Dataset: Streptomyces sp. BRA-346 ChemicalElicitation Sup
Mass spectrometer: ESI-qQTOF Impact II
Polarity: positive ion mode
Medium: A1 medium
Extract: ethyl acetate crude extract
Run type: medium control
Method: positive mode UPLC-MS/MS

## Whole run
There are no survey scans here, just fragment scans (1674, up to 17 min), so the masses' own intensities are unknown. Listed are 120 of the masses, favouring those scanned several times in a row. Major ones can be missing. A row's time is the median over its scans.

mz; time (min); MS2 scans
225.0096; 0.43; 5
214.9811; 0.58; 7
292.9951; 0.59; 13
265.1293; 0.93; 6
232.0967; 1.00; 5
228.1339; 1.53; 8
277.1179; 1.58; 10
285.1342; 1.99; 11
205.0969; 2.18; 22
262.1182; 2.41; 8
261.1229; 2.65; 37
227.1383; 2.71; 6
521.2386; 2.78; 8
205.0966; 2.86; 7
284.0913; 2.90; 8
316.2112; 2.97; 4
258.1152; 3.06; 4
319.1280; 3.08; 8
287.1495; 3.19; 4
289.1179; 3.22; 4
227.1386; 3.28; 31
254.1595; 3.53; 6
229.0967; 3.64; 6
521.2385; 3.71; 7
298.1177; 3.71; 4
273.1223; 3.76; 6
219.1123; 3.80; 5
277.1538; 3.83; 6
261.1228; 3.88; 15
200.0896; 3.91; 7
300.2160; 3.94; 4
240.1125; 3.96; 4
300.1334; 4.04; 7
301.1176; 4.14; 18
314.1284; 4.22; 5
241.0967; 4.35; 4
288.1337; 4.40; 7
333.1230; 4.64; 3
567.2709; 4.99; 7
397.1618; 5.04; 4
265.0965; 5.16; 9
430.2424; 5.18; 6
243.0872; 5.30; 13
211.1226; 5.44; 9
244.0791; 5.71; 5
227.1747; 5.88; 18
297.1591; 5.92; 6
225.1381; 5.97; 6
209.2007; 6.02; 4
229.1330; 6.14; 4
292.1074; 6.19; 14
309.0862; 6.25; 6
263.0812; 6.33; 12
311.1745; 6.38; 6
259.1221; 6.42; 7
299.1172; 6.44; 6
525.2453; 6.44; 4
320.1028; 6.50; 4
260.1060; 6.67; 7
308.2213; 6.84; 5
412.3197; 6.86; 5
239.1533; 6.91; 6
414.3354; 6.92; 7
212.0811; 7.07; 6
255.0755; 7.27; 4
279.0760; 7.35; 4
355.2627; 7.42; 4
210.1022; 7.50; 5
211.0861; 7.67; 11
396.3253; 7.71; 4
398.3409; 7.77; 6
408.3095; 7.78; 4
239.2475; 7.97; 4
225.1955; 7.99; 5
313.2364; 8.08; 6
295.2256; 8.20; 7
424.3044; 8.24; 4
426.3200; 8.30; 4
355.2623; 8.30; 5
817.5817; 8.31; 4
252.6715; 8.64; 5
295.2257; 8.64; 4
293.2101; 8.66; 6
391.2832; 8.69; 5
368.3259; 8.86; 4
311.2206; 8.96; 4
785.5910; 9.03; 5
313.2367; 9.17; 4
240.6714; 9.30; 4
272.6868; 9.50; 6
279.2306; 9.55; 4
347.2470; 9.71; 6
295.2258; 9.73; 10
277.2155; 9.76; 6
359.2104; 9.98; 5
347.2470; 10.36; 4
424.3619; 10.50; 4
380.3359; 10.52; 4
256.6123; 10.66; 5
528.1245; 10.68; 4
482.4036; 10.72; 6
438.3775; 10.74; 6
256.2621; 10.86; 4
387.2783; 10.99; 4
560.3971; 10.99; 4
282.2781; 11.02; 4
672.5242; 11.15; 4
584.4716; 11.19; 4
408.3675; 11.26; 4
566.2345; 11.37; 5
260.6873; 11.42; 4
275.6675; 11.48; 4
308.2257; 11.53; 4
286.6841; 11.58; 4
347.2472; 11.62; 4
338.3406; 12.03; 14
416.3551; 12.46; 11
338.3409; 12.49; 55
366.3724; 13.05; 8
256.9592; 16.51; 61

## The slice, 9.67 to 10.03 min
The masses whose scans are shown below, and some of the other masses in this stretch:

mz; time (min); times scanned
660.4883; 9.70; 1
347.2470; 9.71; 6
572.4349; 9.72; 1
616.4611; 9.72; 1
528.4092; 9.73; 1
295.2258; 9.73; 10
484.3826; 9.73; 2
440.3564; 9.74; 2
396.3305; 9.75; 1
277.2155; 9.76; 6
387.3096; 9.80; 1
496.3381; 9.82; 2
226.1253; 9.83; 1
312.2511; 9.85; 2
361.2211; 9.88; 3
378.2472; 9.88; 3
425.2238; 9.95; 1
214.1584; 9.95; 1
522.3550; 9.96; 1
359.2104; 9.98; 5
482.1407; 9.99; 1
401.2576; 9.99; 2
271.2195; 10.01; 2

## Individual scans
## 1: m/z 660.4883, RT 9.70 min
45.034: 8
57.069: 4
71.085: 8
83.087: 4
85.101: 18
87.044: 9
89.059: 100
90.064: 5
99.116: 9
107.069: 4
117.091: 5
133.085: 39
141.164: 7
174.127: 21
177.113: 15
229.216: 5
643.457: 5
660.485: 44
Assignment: Composition C32H70NO12+; not identified further. Likely class: Organooxygen compounds.
Fragment ions:
  45.034: C2H5O+
  71.085: C5H11+
  85.101: C6H13+
  87.044: C4H7O2+
  89.059: C4H9O2+
  99.116: C7H15+
  107.069: C4H11O3+
  117.091: C6H13O2+
  133.085: C6H13O3+
  141.164: C10H21+
  174.127: C12H16N+
  229.216: C14H29O2+
  660.485: C32H70NO12+ precursor

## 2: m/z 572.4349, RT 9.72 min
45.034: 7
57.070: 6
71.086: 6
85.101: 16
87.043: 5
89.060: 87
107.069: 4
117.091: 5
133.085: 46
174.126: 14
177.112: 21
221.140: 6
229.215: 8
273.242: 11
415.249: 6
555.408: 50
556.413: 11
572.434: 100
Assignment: Tentatively CCCCCCCCCCOCCOCCOCCOCCOCCOCCOCCOCCOCCO or a related isomer (C28H58O10, [M+NH4]+). Likely class: Organooxygen compounds.
Fragment ions:
  45.034: C2H5O+
  57.070: C4H9+
  71.086: C5H11+
  85.101: C6H13+
  89.060: C4H9O2+
  107.069: C4H11O3+
  117.091: C6H13O2+
  133.085: C6H13O3+
  177.112: C8H17O4+
  229.215: C14H29O2+
  273.242: C16H33O3+
  555.408: C28H59O10+ (loss of NH3)
  572.434: C28H62NO10+ precursor

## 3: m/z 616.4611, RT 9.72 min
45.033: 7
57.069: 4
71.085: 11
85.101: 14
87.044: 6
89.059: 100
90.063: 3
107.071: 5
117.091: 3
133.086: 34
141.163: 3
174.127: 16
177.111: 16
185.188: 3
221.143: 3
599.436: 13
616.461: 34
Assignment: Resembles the [M+NH4]+ spectrum of Polidocanol (CCCCCCCCCCCCOCCOCCOCCOCCOCCOCCOCCOCCOCCO, m/z 600.4681); the precursor differs by +O. Ion C30H66NO11+, neutral C30H62O11. Likely change: an extra oxygen (hydroxylated or oxidized form). The scaffold is a hypothesis.
Fragment ions:
  45.033: C2H5O+
  57.069: C4H9+
  71.085: C5H11+
  85.101: C6H13+
  87.044: C4H7O2+
  89.059: C4H9O2+
  107.071: C4H11O3+
  117.091: C6H13O2+
  133.086: C6H13O3+
  177.111: C8H17O4+
  599.436: C30H63O11+ (loss of NH3)
  616.461: C30H66NO11+ precursor

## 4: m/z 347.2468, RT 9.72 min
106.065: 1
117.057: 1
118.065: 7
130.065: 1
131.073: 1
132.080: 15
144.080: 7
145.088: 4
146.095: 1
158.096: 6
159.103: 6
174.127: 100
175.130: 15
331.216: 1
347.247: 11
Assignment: Possibly a dimer of the ion at 174.127. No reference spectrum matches. Ranked ion formulas (unconfirmed): C24H31N2+ 0.88. Assuming C24H31N2+: assigned ions: 174.127 C12H16N+, 158.096 C11H12N+, 144.080 C10H10N+, 132.080 C9H10N+, 118.065 C8H8N+.

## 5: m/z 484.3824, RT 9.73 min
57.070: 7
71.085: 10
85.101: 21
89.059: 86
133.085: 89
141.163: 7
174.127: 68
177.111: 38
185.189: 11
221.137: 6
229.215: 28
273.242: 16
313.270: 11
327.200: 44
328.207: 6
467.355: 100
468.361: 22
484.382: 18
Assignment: Composition C24H54NO8+; not identified further. Likely class: Organooxygen compounds.
Fragment ions:
  57.070: C4H9+
  71.085: C5H11+
  85.101: C6H13+
  89.059: C4H9O2+
  133.085: C6H13O3+
  141.163: C10H21+
  174.127: C12H16N+
  177.111: C8H17O4+
  185.189: C12H25O+
  221.137: C10H21O5+
  229.215: C14H29O2+
  327.200: C14H31O8+ (loss of C10H23N)
  467.355: C24H51O8+ (loss of NH3)
  484.382: C24H54NO8+ precursor

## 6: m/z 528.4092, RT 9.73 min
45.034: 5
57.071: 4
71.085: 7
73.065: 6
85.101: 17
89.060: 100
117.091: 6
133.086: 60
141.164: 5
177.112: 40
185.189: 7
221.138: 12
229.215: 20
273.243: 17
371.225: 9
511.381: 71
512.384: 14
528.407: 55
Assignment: Tentatively CCCCCCCCCCOCCOCCOCCOCCOCCOCCOCCOCCO or a related isomer (C26H54O9, [M+NH4]+). Likely class: Organooxygen compounds.
Fragment ions:
  45.034: C2H5O+
  57.071: C4H9+
  71.085: C5H11+
  73.065: C4H9O+
  85.101: C6H13+
  89.060: C4H9O2+
  117.091: C6H13O2+
  133.086: C6H13O3+
  141.164: C10H21+
  177.112: C8H17O4+
  185.189: C12H25O+
  221.138: C10H21O5+
  229.215: C14H29O2+
  273.243: C19H31N+•
  511.381: C26H55O9+ (loss of NH3)
  528.407: C26H58NO9+ precursor

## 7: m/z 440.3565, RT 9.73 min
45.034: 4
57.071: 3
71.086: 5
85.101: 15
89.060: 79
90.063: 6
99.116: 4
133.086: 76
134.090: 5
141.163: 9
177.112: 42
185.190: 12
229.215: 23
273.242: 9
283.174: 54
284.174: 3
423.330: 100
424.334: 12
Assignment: Tentatively CCCCCCCCCCOCCOCCOCCOCCOCCOCCO or a related isomer (C22H46O7, [M+NH4]+). Likely class: Organooxygen compounds.
Fragment ions:
  45.034: C2H5O+
  71.086: C5H11+
  85.101: C6H13+
  89.060: C4H9O2+
  133.086: C6H13O3+
  141.163: C10H21+
  177.112: C8H17O4+
  185.190: C12H25O+
  229.215: C14H29O2+
  283.174: C12H27O7+ (loss of C10H23N)
  423.330: C22H47O7+ (loss of NH3)

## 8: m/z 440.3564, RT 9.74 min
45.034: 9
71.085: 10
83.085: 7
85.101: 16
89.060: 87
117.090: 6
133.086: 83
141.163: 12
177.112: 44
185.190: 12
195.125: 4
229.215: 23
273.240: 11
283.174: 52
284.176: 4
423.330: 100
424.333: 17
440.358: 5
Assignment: Tentatively CCCCCCCCCCOCCOCCOCCOCCOCCOCCO or a related isomer (C22H46O7, [M+NH4]+). Likely class: Organooxygen compounds.
Fragment ions:
  45.034: C2H5O+
  71.085: C5H11+
  83.085: C6H11+
  85.101: C6H13+
  89.060: C4H9O2+
  117.090: C6H13O2+
  133.086: C6H13O3+
  141.163: C10H21+
  177.112: C8H17O4+
  185.190: C12H25O+
  229.215: C14H29O2+
  283.174: C12H27O7+ (loss of C10H23N)
  423.330: C22H47O7+ (loss of NH3)
  440.358: C22H50NO7+ precursor
Possible structures for C22H46O7 [M+NH4]+ (probability):
  CCCCCCCCCCOCCOCCOCCOCCOCCOCCO: 0.42
  CCCCCCCCC(C)OCCOCCOCCOCCOCCOCCO (in silico): 0.05
  CCCCCC(CCC)COCCOCCOCCOCCOCCOCCO: 0.05
  other: 0.48

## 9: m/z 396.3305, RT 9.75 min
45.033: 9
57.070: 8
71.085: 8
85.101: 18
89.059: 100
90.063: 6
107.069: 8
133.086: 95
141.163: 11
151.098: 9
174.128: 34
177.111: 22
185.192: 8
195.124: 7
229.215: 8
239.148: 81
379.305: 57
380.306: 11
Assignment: Composition C20H46NO6+; not identified further. Likely class: Organooxygen compounds.
Fragment ions:
  45.033: C2H5O+
  57.070: C4H9+
  71.085: C5H11+
  85.101: C6H13+
  89.059: C4H9O2+
  133.086: C6H13O3+
  141.163: C10H21+
  174.128: C12H16N+
  177.111: C8H17O4+
  239.148: C10H23O6+ (loss of C10H23N)
  379.305: C20H43O6+ (loss of NH3)

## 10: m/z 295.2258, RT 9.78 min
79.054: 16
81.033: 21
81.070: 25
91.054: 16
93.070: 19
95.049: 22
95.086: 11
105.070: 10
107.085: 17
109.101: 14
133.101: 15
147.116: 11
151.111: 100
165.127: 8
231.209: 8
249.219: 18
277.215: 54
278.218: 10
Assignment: Tentatively the lipid FA 18:3;O (C18H30O3, [M+H]+).
Fragment ions:
  79.054: C6H7+
  81.033: C5H5O+
  81.070: C6H9+
  91.054: C7H7+
  93.070: C7H9+
  95.049: C6H7O+
  95.086: C7H11+
  105.070: C8H9+ (loss of C10H22O3)
  107.085: C8H11+ (loss of C10H20O3)
  109.101: C8H13+ (loss of C10H18O3)
  133.101: C10H13+ (loss of C8H18O3)
  147.116: C11H15+ (loss of C7H16O3)
  151.111: C10H15O+ (loss of C8H16O2)
  165.127: C11H17O+ (loss of C7H14O2)
  231.209: C17H27+ (loss of CH2O2 + H2O)
  277.215: C18H29O2+ (loss of H2O)

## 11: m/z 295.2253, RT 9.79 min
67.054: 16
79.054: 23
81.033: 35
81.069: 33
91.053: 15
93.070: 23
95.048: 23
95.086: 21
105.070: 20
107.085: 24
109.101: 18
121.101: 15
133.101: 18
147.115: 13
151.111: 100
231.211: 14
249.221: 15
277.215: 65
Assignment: Probably FA 18:3;O, C18H30O3, as [M+H]+.
Fragment ions:
  67.054: C5H7+
  79.054: C6H7+
  81.033: C5H5O+
  81.069: C6H9+
  91.053: C7H7+
  93.070: C7H9+
  95.048: C6H7O+
  95.086: C7H11+
  105.070: C8H9+ (loss of C10H22O3)
  107.085: C8H11+ (loss of C10H20O3)
  109.101: C8H13+ (loss of C10H18O3)
  121.101: C9H13+ (loss of C9H18O3)
  133.101: C10H13+ (loss of C8H18O3)
  151.111: C10H15O+ (loss of C8H16O2)
  231.211: C17H27+ (loss of CH2O2 + H2O)
  249.221: C17H29O+ (loss of CH2O2)
  277.215: C18H29O2+ (loss of H2O)

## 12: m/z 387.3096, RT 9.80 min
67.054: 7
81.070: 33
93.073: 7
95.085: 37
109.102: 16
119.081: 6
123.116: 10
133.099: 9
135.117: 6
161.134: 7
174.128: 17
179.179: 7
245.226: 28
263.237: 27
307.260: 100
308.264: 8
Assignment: C22H43O5+; most likely C22H42O5 as [M+H]+. No structure assigned.

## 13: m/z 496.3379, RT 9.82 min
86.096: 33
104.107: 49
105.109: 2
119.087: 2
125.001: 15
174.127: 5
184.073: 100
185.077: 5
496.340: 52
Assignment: Level 3: LPC 16:0 | C24H50NO7P | [M+H]+.
Fragment ions:
  86.096: C5H12N+
  104.107: C5H14NO+
  174.127: C12H16N+
  184.073: C5H15NO4P+
  496.340: C24H51NO7P+ precursor

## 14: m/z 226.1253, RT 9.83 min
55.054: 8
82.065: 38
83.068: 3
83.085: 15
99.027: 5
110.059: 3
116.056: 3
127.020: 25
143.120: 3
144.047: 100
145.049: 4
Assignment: Tentative composition C12H20NOS+.
Fragment ions:
  55.054: C4H7+ (loss of C8H13NOS)
  82.065: C5H8N+ (loss of C7H12OS)
  83.085: C6H11+ (loss of C6H9NOS)
  127.020: C6H7OS+ (loss of C6H13N)
  144.047: C6H10NOS+ (loss of C6H10)

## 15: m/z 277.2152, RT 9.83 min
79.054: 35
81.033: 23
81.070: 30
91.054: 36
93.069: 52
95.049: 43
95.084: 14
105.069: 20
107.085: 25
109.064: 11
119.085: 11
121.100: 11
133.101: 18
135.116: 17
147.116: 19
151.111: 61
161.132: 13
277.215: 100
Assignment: Appears at about the same time as scan 11, and together they fit one molecule, C18H30O3, as [M+H]+ there and [M+H-H2O]+ here. The ion is then C18H29O2+.
Fragment ions:
  79.054: C6H7+ (loss of C12H22O2)
  81.033: C5H5O+ (loss of C13H24O)
  81.070: C6H9+ (loss of C12H20O2)
  91.054: C7H7+ (loss of C11H22O2)
  93.069: C7H9+ (loss of C11H20O2)
  95.049: C6H7O+ (loss of C12H22O)
  95.084: C7H11+ (loss of C11H18O2)
  105.069: C8H9+ (loss of C10H20O2)
  107.085: C8H11+ (loss of C10H18O2)
  109.064: C7H9O+ (loss of C11H20O)
  119.085: C9H11+ (loss of C9H18O2)
  121.100: C9H13+ (loss of C9H16O2)
  133.101: C10H13+ (loss of C8H16O2)
  135.116: C10H15+ (loss of C8H14O2)
  147.116: C11H15+ (loss of C7H14O2)
  151.111: C10H15O+ (loss of C8H14O)
  161.132: C12H17+ (loss of C6H12O2)
  277.215: C18H29O2+ precursor

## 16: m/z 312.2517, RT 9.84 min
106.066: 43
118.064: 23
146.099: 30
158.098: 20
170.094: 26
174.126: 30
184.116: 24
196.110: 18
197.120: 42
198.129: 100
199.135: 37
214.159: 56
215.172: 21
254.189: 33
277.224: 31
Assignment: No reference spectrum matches. No confident formula. Fragments with one fitting formula: 106.066 C7H8N+.

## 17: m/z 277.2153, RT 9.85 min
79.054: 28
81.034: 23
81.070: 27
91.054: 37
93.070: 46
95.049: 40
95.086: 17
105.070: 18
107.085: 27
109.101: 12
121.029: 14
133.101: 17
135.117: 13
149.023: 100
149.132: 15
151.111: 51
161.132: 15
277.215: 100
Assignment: Appears at about the same time as scan 11, and the two masses fit one molecule, C18H30O3, as [M+H]+ there and [M+H-H2O]+ here. That would make the ion C18H29O2+.
Fragment ions:
  79.054: C6H7+ (loss of C12H22O2)
  81.034: C5H5O+ (loss of C13H24O)
  81.070: C6H9+ (loss of C12H20O2)
  91.054: C7H7+ (loss of C11H22O2)
  93.070: C7H9+ (loss of C11H20O2)
  95.049: C6H7O+ (loss of C12H22O)
  95.086: C7H11+ (loss of C11H18O2)
  105.070: C8H9+ (loss of C10H20O2)
  107.085: C8H11+ (loss of C10H18O2)
  109.101: C8H13+ (loss of C10H16O2)
  133.101: C10H13+ (loss of C8H16O2)
  135.117: C10H15+ (loss of C8H14O2)
  149.132: C11H17+ (loss of C7H12O2)
  151.111: C10H15O+ (loss of C8H14O)
  161.132: C12H17+ (loss of C6H12O2)
  277.215: C18H29O2+ precursor

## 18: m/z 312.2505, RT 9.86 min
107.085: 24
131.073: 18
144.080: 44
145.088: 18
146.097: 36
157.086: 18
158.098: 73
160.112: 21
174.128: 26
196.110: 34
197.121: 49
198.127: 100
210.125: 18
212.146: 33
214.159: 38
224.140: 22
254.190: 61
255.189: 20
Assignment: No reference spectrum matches. No confident formula. Fragments with one fitting formula: 107.085 C8H11+.

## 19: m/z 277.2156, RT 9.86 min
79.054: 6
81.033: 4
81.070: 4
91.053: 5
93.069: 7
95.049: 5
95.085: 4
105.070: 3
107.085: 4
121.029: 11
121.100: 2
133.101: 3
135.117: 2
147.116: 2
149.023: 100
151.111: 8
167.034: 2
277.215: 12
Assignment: Comes out with scan 11, and together they fit one molecule, C18H30O3, as [M+H]+ there and [M+H-H2O]+ here. That would make the ion C18H29O2+.

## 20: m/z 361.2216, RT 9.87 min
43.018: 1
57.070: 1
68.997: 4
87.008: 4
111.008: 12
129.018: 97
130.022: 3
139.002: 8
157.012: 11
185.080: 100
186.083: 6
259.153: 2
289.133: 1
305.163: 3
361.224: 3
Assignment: [M+H]+, C18H32O7, CCCCOC(=O)CC(O)(CC(=O)OCCCC)C(=O)OCCCC, Tributyl citrate [level 2]. Compound class: Organic acids and derivatives > Carboxylic acids and derivatives.
Fragment ions:
  43.018: C2H3O+
  57.070: C4H9+ from *CCCC
  68.997: C3HO2+
  111.008: C5H3O3+
  129.018: C5H5O4+
  157.012: C6H5O5+
  185.080: C9H13O4+ (loss of C9H20O3)
  361.224: C18H33O7+ precursor

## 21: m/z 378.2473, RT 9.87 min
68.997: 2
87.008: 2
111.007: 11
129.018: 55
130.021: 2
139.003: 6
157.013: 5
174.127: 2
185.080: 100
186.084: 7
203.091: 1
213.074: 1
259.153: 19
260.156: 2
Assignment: Appears at about the same time as scan 20, and together they fit one molecule, C18H32O7, as [M+H]+ there and [M+NH4]+ here. [M+NH4]+, C18H32O7, CCCCOC(=O)CC(O)(CC(=O)OCCCC)C(=O)OCCCC, Tributyl citrate [level 2]. Belongs to Organic acids and derivatives > Carboxylic acids and derivatives.
Fragment ions:
  68.997: C3HO2+
  87.008: C3H3O3+
  111.007: C5H3O3+
  129.018: C5H5O4+
  157.013: C6H5O5+
  185.080: C9H13O4+
  259.153: C13H23O5+ (loss of C5H13NO2)

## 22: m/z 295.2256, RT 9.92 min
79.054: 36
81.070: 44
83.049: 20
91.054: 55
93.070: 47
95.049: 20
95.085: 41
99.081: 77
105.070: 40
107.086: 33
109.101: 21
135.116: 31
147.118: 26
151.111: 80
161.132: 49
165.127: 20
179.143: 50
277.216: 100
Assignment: Tentatively the lipid FA 18:3;O (C18H30O3, [M+H]+).
Fragment ions:
  79.054: C6H7+
  81.070: C6H9+
  83.049: C5H7O+
  91.054: C7H7+
  93.070: C7H9+
  95.049: C6H7O+
  95.085: C7H11+
  99.081: C6H11O+ (loss of C12H20O2)
  105.070: C8H9+ (loss of C10H22O3)
  107.086: C8H11+ (loss of C10H20O3)
  109.101: C8H13+ (loss of C10H18O3)
  135.116: C10H15+ (loss of C8H16O3)
  151.111: C10H15O+ (loss of C8H16O2)
  161.132: C12H17+ (loss of C6H14O3)
  165.127: C11H17O+ (loss of C7H14O2)
  179.143: C12H19O+ (loss of C6H12O2)
  277.216: C18H29O2+ (loss of H2O)

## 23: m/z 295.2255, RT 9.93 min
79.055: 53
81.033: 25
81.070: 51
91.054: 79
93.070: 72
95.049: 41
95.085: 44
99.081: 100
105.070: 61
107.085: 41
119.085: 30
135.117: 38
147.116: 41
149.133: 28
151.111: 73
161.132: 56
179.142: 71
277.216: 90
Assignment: Tentatively the lipid FA 18:3;O (C18H30O3, [M+H]+).
Fragment ions:
  79.055: C6H7+
  81.033: C5H5O+
  81.070: C6H9+
  91.054: C7H7+
  93.070: C7H9+
  95.049: C6H7O+
  95.085: C7H11+
  99.081: C6H11O+ (loss of C12H20O2)
  105.070: C8H9+ (loss of C10H22O3)
  107.085: C8H11+ (loss of C10H20O3)
  119.085: C9H11+ (loss of C9H20O3)
  135.117: C10H15+ (loss of C8H16O3)
  147.116: C11H15+ (loss of C7H16O3)
  151.111: C10H15O+ (loss of C8H16O2)
  161.132: C12H17+ (loss of C6H14O3)
  179.142: C12H19O+ (loss of C6H12O2)
  277.216: C18H29O2+ (loss of H2O)

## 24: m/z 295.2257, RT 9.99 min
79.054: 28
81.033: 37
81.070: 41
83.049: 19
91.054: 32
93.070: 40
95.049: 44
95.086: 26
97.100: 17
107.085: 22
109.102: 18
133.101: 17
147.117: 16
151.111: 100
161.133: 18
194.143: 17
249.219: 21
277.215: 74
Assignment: Tentatively the lipid FA 18:3;O (C18H30O3, [M+H]+).
Fragment ions:
  79.054: C6H7+
  81.033: C5H5O+
  81.070: C6H9+
  83.049: C5H7O+
  91.054: C7H7+
  93.070: C7H9+
  95.049: C6H7O+
  95.086: C7H11+
  97.100: C7H13+ (loss of C11H18O3)
  107.085: C8H11+ (loss of C10H20O3)
  109.102: C8H13+ (loss of C10H18O3)
  133.101: C10H13+ (loss of C8H18O3)
  147.117: C11H15+ (loss of C7H16O3)
  151.111: C10H15O+ (loss of C8H16O2)
  161.133: C12H17+ (loss of C6H14O3)
  277.215: C18H29O2+ (loss of H2O)

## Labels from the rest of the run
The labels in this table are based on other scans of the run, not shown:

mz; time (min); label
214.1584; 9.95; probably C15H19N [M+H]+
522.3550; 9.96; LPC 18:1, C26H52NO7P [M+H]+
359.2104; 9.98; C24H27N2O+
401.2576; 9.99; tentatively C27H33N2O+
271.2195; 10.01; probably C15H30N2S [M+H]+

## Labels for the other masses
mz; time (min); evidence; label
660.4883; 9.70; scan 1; C32H70NO12+, in a PEG-type series, so probably a contaminant
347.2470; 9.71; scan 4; unknown
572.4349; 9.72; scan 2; tentatively CCCCCCCCCCOCCOCCOCCOCCOCCOCCOCCOCCOCCO or an isomer, C28H58O10 [M+NH4]+, usually a lab contaminant
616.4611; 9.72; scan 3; probably C30H62O11 [M+NH4]+, in a PEG-type series, so probably a contaminant
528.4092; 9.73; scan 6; tentatively CCCCCCCCCCOCCOCCOCCOCCOCCOCCOCCOCCO or an isomer, C26H54O9 [M+NH4]+, usually a lab contaminant
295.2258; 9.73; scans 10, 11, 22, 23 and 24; likely FA 18:3;O, C18H30O3 [M+H]+
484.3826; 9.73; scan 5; C24H54NO8+, in a PEG-type series, so probably a contaminant
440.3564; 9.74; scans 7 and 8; tentatively CCCCCCCCCCOCCOCCOCCOCCOCCOCCO or an isomer, C22H46O7 [M+NH4]+, usually a lab contaminant
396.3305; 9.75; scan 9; C20H46NO6+, in a PEG-type series, so probably a contaminant
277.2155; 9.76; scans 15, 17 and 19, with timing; probably [M+H-H2O]+ of the molecule that gives 295.2258 (likely FA 18:3;O)
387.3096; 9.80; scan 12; probably C22H42O5 [M+H]+
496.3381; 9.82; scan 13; LPC 16:0, C24H50NO7P [M+H]+
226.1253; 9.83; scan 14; tentatively C12H20NOS+
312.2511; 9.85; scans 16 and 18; unknown
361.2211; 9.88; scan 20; putatively Tributyl citrate, C18H32O7 [M+H]+, usually a lab contaminant
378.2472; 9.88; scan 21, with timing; probably [M+NH4]+ of the molecule that gives 361.2211 (putatively Tributyl citrate), usually a lab contaminant
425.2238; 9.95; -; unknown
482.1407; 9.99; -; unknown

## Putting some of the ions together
- At 9.73 min, 2 masses probably come from one molecule, likely FA 18:3;O (C18H30O3): 295.2258 [M+H]+ and 277.2155 [M+H-H2O]+.
- At 9.88 min, 2 masses probably come from one molecule, putatively Tributyl citrate (C18H32O7), usually a lab contaminant: 361.2211 [M+H]+ and 378.2472 [M+NH4]+.